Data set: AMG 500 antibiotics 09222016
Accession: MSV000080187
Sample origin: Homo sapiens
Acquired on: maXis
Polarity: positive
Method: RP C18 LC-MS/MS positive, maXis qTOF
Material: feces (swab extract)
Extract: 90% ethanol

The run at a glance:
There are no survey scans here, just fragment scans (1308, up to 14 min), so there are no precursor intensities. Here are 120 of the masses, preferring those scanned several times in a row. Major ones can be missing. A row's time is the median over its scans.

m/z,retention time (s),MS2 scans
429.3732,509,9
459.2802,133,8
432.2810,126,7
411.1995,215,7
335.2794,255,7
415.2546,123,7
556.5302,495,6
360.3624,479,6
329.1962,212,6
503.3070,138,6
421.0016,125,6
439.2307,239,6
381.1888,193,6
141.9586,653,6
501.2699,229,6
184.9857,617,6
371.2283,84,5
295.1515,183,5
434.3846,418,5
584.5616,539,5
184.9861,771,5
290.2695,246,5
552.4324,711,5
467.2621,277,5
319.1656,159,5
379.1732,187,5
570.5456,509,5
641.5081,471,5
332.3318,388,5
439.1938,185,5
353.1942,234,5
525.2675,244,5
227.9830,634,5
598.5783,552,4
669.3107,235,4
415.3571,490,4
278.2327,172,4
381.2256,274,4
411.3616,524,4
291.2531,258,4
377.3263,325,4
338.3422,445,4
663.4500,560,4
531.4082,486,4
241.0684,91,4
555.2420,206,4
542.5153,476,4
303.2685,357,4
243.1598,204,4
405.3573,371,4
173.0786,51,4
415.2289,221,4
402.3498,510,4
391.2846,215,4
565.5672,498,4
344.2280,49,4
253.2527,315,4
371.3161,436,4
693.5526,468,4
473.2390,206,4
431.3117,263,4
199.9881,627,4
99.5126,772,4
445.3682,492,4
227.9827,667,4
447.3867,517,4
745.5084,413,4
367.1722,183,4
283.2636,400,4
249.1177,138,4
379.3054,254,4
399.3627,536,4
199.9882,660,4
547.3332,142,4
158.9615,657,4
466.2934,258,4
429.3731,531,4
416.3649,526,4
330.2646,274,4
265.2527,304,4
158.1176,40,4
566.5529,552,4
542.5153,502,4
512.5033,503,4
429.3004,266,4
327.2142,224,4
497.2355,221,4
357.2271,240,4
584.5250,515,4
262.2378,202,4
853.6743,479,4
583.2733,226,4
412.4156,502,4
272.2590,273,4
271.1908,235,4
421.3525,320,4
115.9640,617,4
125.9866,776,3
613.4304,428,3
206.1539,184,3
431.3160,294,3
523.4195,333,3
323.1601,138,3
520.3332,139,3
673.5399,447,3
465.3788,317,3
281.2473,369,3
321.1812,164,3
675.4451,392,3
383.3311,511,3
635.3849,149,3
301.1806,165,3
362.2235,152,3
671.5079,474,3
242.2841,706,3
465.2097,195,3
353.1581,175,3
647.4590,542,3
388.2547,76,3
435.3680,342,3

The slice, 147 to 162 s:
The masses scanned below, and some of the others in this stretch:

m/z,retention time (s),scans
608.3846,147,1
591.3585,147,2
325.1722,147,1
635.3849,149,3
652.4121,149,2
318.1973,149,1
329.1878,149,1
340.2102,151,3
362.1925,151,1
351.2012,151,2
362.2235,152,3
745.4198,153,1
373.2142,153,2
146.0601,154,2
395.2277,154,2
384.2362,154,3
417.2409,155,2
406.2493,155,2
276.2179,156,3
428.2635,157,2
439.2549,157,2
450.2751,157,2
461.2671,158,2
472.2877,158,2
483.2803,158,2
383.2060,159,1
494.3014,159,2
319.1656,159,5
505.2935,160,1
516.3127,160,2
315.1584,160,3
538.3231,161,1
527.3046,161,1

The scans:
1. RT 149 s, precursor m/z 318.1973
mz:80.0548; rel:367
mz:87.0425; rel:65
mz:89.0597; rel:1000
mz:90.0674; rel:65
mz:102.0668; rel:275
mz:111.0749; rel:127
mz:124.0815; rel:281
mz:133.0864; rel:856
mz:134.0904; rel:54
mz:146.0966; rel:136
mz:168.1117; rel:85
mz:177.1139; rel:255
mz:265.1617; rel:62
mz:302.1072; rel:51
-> Low-mass fragments fit 146.0966 C10H12N+, 89.0597 C4H9O2+.

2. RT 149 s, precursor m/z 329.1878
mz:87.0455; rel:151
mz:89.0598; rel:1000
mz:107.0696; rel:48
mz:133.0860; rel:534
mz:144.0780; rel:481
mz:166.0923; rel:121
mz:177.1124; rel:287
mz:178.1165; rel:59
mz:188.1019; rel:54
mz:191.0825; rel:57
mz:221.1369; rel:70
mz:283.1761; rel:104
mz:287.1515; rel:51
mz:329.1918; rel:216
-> Low-mass fragments fit 89.0598 C4H9O2+. Tentative formulas, best first: C17H30O4P+, score 0.17.

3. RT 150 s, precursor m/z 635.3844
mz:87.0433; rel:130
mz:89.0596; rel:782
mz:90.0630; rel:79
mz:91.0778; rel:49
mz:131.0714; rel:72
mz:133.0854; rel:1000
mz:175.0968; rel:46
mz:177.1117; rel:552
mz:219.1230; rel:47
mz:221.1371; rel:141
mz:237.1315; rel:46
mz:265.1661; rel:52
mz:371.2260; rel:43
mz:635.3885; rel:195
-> Likely HO-PEG14-OH, OCCOCCOCCOCCOCCOCCOCCOCCOCCOCCOCCOCCOCCOCCO (C28H58O15, [M+H]+). Likely class: Organooxygen compounds.
Assigned peaks: 87.0433 C4H7O2+ | 89.0596 C4H9O2+ (*CCOCCO) | 133.0854 C6H13O3+ (*CCOCCOCCO) | 175.0968 C8H15O4+ | 177.1117 C8H17O4+ (*CCOCCOCCOCCO) | 219.1230 C10H19O5+ | 221.1371 C10H21O5+ (*CCOCCOCCOCCOCCO) | 237.1315 C10H21O6+ (*OCCOCCOCCOCCOCCO) | 371.2260 C16H35O9+ (*OCCOCCOCCOCCOCCOCCOCCOCCO) | 635.3885 precursor
Candidates for C28H58O15 [M+H]+, with the chance of each: HO-PEG14-OH, OCCOCCOCCOCCOCCOCCOCCOCCOCCOCCOCCOCCOCCOCCO, p=79% | other, p=21%

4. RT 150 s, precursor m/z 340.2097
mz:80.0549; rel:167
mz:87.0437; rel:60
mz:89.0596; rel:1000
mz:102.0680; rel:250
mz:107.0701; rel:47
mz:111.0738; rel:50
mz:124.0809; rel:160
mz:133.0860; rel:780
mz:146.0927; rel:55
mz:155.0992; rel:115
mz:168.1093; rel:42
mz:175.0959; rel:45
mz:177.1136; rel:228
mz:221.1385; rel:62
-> Low-mass fragments fit 133.0860 C6H13O3+, 89.0596 C4H9O2+, 87.0437 C4H7O2+. Tentative formulas, best first: C18H30NO5+, score 0.12.

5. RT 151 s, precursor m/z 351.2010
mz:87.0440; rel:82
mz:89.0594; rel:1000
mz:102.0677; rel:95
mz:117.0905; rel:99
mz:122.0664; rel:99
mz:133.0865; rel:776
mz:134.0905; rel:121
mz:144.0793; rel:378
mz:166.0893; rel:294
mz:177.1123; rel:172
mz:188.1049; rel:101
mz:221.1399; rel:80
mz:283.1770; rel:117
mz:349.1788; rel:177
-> Tentative composition C16H31O8+. This scan alone may not settle the call.
Assigned peaks: 87.0440 C4H7O2+ | 89.0594 C4H9O2+ | 117.0905 C6H13O2+ | 133.0865 C6H13O3+ | 177.1123 C8H17O4+

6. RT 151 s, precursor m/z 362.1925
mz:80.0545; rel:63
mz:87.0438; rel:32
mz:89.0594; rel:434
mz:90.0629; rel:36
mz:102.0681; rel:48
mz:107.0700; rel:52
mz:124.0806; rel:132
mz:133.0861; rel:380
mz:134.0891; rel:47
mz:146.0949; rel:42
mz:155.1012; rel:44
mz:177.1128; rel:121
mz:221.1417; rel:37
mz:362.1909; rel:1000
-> Low-mass fragments fit 133.0861 C6H13O3+, 107.0700 C4H11O3+, 89.0594 C4H9O2+, 87.0438 C4H7O2+.

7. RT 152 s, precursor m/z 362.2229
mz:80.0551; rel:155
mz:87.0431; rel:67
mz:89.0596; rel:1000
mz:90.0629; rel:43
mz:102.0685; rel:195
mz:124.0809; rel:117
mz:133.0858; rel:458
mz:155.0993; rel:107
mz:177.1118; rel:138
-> Low-mass fragments fit 89.0596 C4H9O2+, 87.0431 C4H7O2+.

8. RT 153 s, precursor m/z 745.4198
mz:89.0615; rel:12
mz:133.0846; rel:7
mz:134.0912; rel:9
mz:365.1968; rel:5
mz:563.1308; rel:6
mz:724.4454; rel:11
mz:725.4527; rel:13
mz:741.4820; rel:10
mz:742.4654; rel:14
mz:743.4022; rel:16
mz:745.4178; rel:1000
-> Tentative composition C32H66NaO17+. This scan alone may not settle the call.

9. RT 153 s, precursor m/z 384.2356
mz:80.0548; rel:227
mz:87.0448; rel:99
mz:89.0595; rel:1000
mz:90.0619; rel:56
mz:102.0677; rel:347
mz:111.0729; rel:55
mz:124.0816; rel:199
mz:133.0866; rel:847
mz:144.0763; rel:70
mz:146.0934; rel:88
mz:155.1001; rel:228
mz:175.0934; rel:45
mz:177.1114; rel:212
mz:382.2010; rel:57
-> Tentative composition C20H34NO6+. This scan alone may not settle the call.
Assigned peaks: 87.0448 C4H7O2+ | 89.0595 C4H9O2+ | 133.0866 C6H13O3+ | 177.1114 C8H17O4+

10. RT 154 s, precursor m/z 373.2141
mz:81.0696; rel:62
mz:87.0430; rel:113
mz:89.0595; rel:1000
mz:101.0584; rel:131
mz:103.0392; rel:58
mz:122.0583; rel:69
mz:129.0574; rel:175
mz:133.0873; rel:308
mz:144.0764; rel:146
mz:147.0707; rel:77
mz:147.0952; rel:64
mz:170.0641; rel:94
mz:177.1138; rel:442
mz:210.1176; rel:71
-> Low-mass fragments fit 103.0392 C4H7O3+, 89.0595 C4H9O2+, 87.0430 C4H7O2+, 81.0696 C6H9+.

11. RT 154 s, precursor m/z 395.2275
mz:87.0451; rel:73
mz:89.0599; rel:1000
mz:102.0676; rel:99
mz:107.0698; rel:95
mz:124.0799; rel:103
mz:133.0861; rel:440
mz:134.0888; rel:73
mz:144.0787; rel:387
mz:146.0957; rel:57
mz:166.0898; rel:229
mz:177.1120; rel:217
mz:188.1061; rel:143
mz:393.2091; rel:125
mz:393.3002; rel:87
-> Tentative composition C18H35O9+. This scan alone may not settle the call.
Assigned peaks: 89.0599 C4H9O2+ | 107.0698 C4H11O3+ | 133.0861 C6H13O3+ | 177.1120 C8H17O4+

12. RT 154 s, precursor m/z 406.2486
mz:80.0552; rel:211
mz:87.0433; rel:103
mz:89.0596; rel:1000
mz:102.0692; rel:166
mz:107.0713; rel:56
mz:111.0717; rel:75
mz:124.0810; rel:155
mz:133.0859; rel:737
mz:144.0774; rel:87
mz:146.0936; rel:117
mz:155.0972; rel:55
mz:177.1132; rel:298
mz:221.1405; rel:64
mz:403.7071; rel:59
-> Low-mass fragments fit 89.0596 C4H9O2+, 87.0433 C4H7O2+.

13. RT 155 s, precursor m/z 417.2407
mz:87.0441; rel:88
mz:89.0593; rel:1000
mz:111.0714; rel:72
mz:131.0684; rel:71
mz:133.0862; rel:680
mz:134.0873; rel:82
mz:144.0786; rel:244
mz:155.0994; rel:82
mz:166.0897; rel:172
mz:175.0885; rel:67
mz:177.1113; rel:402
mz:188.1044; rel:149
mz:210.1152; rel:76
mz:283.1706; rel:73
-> Low-mass fragments fit 133.0862 C6H13O3+, 89.0593 C4H9O2+, 87.0441 C4H7O2+.

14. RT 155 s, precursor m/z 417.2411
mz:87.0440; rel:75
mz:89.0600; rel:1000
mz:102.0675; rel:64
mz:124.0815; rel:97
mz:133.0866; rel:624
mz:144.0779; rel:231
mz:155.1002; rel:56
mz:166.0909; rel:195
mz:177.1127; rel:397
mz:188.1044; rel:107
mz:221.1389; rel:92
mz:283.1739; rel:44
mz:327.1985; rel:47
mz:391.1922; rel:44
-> Reads as magnesium adduct ion (MgC13H37N4O9+).

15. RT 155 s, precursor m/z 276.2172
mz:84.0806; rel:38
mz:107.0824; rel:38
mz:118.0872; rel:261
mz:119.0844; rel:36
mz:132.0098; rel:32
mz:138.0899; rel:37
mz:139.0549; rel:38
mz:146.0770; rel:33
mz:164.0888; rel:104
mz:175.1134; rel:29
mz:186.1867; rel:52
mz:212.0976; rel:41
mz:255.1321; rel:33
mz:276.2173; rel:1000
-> Tentative composition C14H30NO4+.

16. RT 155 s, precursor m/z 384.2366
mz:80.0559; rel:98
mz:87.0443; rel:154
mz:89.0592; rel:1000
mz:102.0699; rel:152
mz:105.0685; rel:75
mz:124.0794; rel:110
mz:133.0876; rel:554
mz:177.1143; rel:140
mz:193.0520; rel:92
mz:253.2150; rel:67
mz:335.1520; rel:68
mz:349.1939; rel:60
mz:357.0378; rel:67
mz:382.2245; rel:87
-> Tentative composition C20H34NO6+. This scan alone may not settle the call.
Assigned peaks: 87.0443 C4H7O2+ | 89.0592 C4H9O2+ | 133.0876 C9H11N+• | 177.1143 C11H15NO+• | 253.2150 C16H29O2+

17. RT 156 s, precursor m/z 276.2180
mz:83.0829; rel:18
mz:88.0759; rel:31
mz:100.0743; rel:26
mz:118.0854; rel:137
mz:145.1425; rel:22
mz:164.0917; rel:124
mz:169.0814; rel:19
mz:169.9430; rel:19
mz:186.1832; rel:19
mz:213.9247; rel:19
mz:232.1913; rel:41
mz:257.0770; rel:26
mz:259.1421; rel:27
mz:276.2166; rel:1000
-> Tentative composition C14H30NO4+.
Assigned peaks: 88.0759 C4H10NO+ | 118.0854 C5H12NO2+ | 164.0917 C6H14NO4+ | 232.1913 C12H26NO3+ (C2H4O lost) | 276.2166 precursor

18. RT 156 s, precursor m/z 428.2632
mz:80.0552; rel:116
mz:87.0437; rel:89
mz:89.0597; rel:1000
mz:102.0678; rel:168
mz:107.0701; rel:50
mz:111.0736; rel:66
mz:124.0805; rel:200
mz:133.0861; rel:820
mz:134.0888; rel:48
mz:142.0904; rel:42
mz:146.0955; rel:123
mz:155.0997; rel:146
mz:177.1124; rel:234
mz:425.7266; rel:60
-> Tentative composition C22H38NO7+. This scan alone may not settle the call.
Assigned peaks: 87.0437 C4H7O2+ | 89.0597 C4H9O2+ | 107.0701 C4H11O3+ | 133.0861 C6H13O3+ | 146.0955 C10H12N+ | 177.1124 C8H17O4+

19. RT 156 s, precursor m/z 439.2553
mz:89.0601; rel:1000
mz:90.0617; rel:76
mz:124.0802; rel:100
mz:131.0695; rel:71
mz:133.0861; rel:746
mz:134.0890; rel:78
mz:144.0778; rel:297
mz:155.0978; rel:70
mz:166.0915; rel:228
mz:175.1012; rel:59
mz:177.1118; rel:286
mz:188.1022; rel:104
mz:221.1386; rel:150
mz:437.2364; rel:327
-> Low-mass fragments fit 133.0861 C6H13O3+, 89.0601 C4H9O2+.

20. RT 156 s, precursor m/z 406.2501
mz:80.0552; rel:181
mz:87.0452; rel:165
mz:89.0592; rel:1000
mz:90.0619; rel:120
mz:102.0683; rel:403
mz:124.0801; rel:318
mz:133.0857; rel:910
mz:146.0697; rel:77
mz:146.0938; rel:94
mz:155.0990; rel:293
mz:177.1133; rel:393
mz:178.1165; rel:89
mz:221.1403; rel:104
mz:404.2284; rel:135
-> Low-mass fragments fit 89.0592 C4H9O2+.

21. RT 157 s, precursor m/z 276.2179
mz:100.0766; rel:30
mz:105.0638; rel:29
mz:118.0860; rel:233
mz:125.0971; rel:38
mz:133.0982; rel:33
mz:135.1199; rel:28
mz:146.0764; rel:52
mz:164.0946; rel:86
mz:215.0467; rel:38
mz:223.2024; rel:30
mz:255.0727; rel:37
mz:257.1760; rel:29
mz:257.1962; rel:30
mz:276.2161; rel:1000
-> Tentative composition C14H30NO4+.

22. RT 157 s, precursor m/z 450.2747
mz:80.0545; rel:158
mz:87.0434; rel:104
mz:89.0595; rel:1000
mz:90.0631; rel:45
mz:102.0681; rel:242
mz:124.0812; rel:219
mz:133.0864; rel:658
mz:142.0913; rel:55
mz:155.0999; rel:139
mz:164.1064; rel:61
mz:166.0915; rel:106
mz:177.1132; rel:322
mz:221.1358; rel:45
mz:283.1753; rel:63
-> Low-mass fragments fit 133.0864 C6H13O3+, 89.0595 C4H9O2+, 87.0434 C4H7O2+.

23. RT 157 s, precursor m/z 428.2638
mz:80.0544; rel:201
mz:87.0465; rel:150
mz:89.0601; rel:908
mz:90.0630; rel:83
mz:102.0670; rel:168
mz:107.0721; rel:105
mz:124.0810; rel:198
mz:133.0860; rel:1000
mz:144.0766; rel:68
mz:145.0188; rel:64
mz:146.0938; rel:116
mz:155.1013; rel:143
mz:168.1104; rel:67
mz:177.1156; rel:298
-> Tentative composition C22H38NO7+. This scan alone may not settle the call.
Assigned peaks: 89.0601 C4H9O2+ | 107.0721 C7H9N+• | 133.0860 C6H13O3+ | 177.1156 C11H15NO+•

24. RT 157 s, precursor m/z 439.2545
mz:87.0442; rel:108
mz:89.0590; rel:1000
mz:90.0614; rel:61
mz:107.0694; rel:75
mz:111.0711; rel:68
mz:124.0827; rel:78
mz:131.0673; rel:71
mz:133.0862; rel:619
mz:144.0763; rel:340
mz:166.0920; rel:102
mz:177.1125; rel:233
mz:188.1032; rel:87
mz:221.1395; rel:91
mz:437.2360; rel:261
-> Low-mass fragments fit 133.0862 C6H13O3+, 107.0694 C4H11O3+, 89.0590 C4H9O2+, 87.0442 C4H7O2+.

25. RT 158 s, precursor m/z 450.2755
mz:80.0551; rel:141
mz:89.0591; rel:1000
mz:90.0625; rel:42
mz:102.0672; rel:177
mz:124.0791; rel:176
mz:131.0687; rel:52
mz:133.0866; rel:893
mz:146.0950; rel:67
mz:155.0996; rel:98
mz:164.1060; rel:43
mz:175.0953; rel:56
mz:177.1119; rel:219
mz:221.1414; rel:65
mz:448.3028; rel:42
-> Low-mass fragments fit 133.0866 C6H13O3+, 89.0591 C4H9O2+.

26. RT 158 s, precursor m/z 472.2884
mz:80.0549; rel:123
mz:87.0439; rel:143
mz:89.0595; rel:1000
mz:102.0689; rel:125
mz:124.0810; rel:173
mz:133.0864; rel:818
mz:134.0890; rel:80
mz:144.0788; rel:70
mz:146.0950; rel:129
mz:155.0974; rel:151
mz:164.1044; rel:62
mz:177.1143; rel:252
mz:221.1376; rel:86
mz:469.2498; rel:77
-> Low-mass fragments fit 133.0864 C6H13O3+, 89.0595 C4H9O2+, 87.0439 C4H7O2+.

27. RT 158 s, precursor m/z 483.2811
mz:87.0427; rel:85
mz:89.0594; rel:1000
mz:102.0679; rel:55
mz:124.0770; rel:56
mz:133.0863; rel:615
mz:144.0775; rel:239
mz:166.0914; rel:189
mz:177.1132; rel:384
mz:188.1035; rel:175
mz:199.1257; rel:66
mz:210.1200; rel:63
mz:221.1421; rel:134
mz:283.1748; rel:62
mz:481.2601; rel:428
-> Low-mass fragments fit 133.0863 C6H13O3+, 89.0594 C4H9O2+.

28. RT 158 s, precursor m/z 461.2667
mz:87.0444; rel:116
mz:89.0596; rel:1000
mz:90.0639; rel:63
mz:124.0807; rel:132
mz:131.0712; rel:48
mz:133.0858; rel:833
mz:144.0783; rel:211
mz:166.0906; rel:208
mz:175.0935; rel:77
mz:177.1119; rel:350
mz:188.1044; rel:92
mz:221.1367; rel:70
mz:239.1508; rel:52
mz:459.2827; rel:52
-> Low-mass fragments fit 89.0596 C4H9O2+, 87.0444 C4H7O2+.

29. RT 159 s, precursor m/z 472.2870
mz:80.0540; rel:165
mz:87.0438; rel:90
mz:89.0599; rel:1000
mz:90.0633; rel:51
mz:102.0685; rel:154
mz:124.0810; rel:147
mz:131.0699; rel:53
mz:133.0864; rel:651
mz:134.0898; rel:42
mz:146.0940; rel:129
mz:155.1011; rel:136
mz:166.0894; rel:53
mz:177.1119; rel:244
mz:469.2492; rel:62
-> Low-mass fragments fit 133.0864 C6H13O3+, 89.0599 C4H9O2+, 87.0438 C4H7O2+.

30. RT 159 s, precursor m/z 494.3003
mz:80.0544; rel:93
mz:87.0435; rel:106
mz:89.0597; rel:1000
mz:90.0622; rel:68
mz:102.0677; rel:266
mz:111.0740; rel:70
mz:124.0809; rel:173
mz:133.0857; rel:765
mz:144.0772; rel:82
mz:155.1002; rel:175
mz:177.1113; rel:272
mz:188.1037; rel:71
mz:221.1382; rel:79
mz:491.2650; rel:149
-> Low-mass fragments fit 89.0597 C4H9O2+, 87.0435 C4H7O2+.

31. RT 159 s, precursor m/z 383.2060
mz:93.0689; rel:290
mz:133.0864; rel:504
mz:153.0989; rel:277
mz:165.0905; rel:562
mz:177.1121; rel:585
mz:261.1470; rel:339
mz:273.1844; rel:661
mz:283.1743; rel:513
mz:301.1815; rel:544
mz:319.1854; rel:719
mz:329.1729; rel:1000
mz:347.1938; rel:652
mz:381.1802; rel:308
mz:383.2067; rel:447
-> Tentative composition C20H31O7+.

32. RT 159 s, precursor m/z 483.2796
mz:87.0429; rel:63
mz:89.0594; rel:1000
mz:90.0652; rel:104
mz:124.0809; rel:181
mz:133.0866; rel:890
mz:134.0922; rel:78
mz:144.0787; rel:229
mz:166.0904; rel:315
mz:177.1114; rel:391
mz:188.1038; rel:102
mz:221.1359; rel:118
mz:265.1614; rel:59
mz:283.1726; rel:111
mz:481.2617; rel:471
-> Low-mass fragments fit 133.0866 C6H13O3+, 89.0594 C4H9O2+, 87.0429 C4H7O2+.

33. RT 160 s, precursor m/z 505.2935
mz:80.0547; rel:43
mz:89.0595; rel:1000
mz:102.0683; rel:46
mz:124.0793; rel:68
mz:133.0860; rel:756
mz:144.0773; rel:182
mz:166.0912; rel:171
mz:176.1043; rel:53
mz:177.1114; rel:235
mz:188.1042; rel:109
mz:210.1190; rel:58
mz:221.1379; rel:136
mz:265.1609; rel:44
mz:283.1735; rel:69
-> Low-mass fragments fit 133.0860 C6H13O3+, 89.0595 C4H9O2+.

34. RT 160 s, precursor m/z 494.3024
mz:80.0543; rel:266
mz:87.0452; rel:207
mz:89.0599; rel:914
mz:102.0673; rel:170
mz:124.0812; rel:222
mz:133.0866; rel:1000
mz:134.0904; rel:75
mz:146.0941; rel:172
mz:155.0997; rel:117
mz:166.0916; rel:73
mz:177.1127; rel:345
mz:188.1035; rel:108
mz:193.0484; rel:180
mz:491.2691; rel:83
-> Low-mass fragments fit 133.0866 C6H13O3+, 89.0599 C4H9O2+.

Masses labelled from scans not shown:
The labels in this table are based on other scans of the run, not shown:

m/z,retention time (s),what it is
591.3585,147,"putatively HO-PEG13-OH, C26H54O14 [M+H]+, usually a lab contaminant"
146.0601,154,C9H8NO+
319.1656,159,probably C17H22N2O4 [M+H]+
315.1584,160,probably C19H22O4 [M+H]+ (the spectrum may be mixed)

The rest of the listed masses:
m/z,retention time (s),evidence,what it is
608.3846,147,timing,"probably [M+NH4]+ of the molecule that gives 591.3585 (putatively HO-PEG13-OH), usually a lab contaminant"
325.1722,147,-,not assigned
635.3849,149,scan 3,"likely HO-PEG14-OH, C28H58O15 [M+H]+, usually a lab contaminant"
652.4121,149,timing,"probably [M+NH4]+ of the molecule that gives 635.3849 (likely HO-PEG14-OH), usually a lab contaminant"
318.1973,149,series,"probably a PEG-type polymer or detergent, in a series with steps of C2H4O"
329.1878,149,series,"probably a PEG-type polymer or detergent, in a series with steps of C2H4O"
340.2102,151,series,"probably a PEG-type polymer or detergent, in a series with steps of C2H4O"
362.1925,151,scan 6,not assigned
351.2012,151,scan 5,"tentatively C16H31O8+, in a PEG-type series, so probably a contaminant"
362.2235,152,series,"probably a PEG-type polymer or detergent, in a series with steps of C2H4O"
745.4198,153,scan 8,tentatively C32H66NaO17+
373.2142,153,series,"probably a PEG-type polymer or detergent, in a series with steps of C2H4O"
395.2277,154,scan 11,"tentatively C18H35O9+, in a PEG-type series, so probably a contaminant"
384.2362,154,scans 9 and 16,"tentatively C20H34NO6+, in a PEG-type series, so probably a contaminant"
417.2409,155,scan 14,"probably a magnesium adduct ion, in a PEG-type series, so probably a contaminant"
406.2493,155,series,"probably a PEG-type polymer or detergent, in a series with steps of C2H4O"
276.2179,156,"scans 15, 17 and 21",tentatively C14H30NO4+
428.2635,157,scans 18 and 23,"tentatively C22H38NO7+, in a PEG-type series, so probably a contaminant"
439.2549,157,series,"probably a PEG-type polymer or detergent, in a series with steps of C2H4O"
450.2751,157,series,"probably a PEG-type polymer or detergent, in a series with steps of C2H4O"
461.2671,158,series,"probably a PEG-type polymer or detergent, in a series with steps of C2H4O"
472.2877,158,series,"probably a PEG-type polymer or detergent, in a series with steps of C2H4O"
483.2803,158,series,"probably a PEG-type polymer or detergent, in a series with steps of C2H4O"
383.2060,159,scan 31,tentatively C20H31O7+
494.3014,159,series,"probably a PEG-type polymer or detergent, in a series with steps of C2H4O"
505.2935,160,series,"probably a PEG-type polymer or detergent, in a series with steps of C2H4O"
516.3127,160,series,"probably a PEG-type polymer or detergent, in a series with steps of C2H4O"
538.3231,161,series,"probably a PEG-type polymer or detergent, in a series with steps of C2H4O"
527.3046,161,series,"probably a PEG-type polymer or detergent, in a series with steps of C2H4O"

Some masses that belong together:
- At 147 s, 2 masses probably come from one molecule, putatively HO-PEG13-OH (C26H54O14), usually a lab contaminant: 591.3585 [M+H]+ and 608.3846 [M+NH4]+.
- At 149 s, 2 masses probably come from one molecule, likely HO-PEG14-OH (C28H58O15), usually a lab contaminant: 635.3849 [M+H]+ and 652.4121 [M+NH4]+.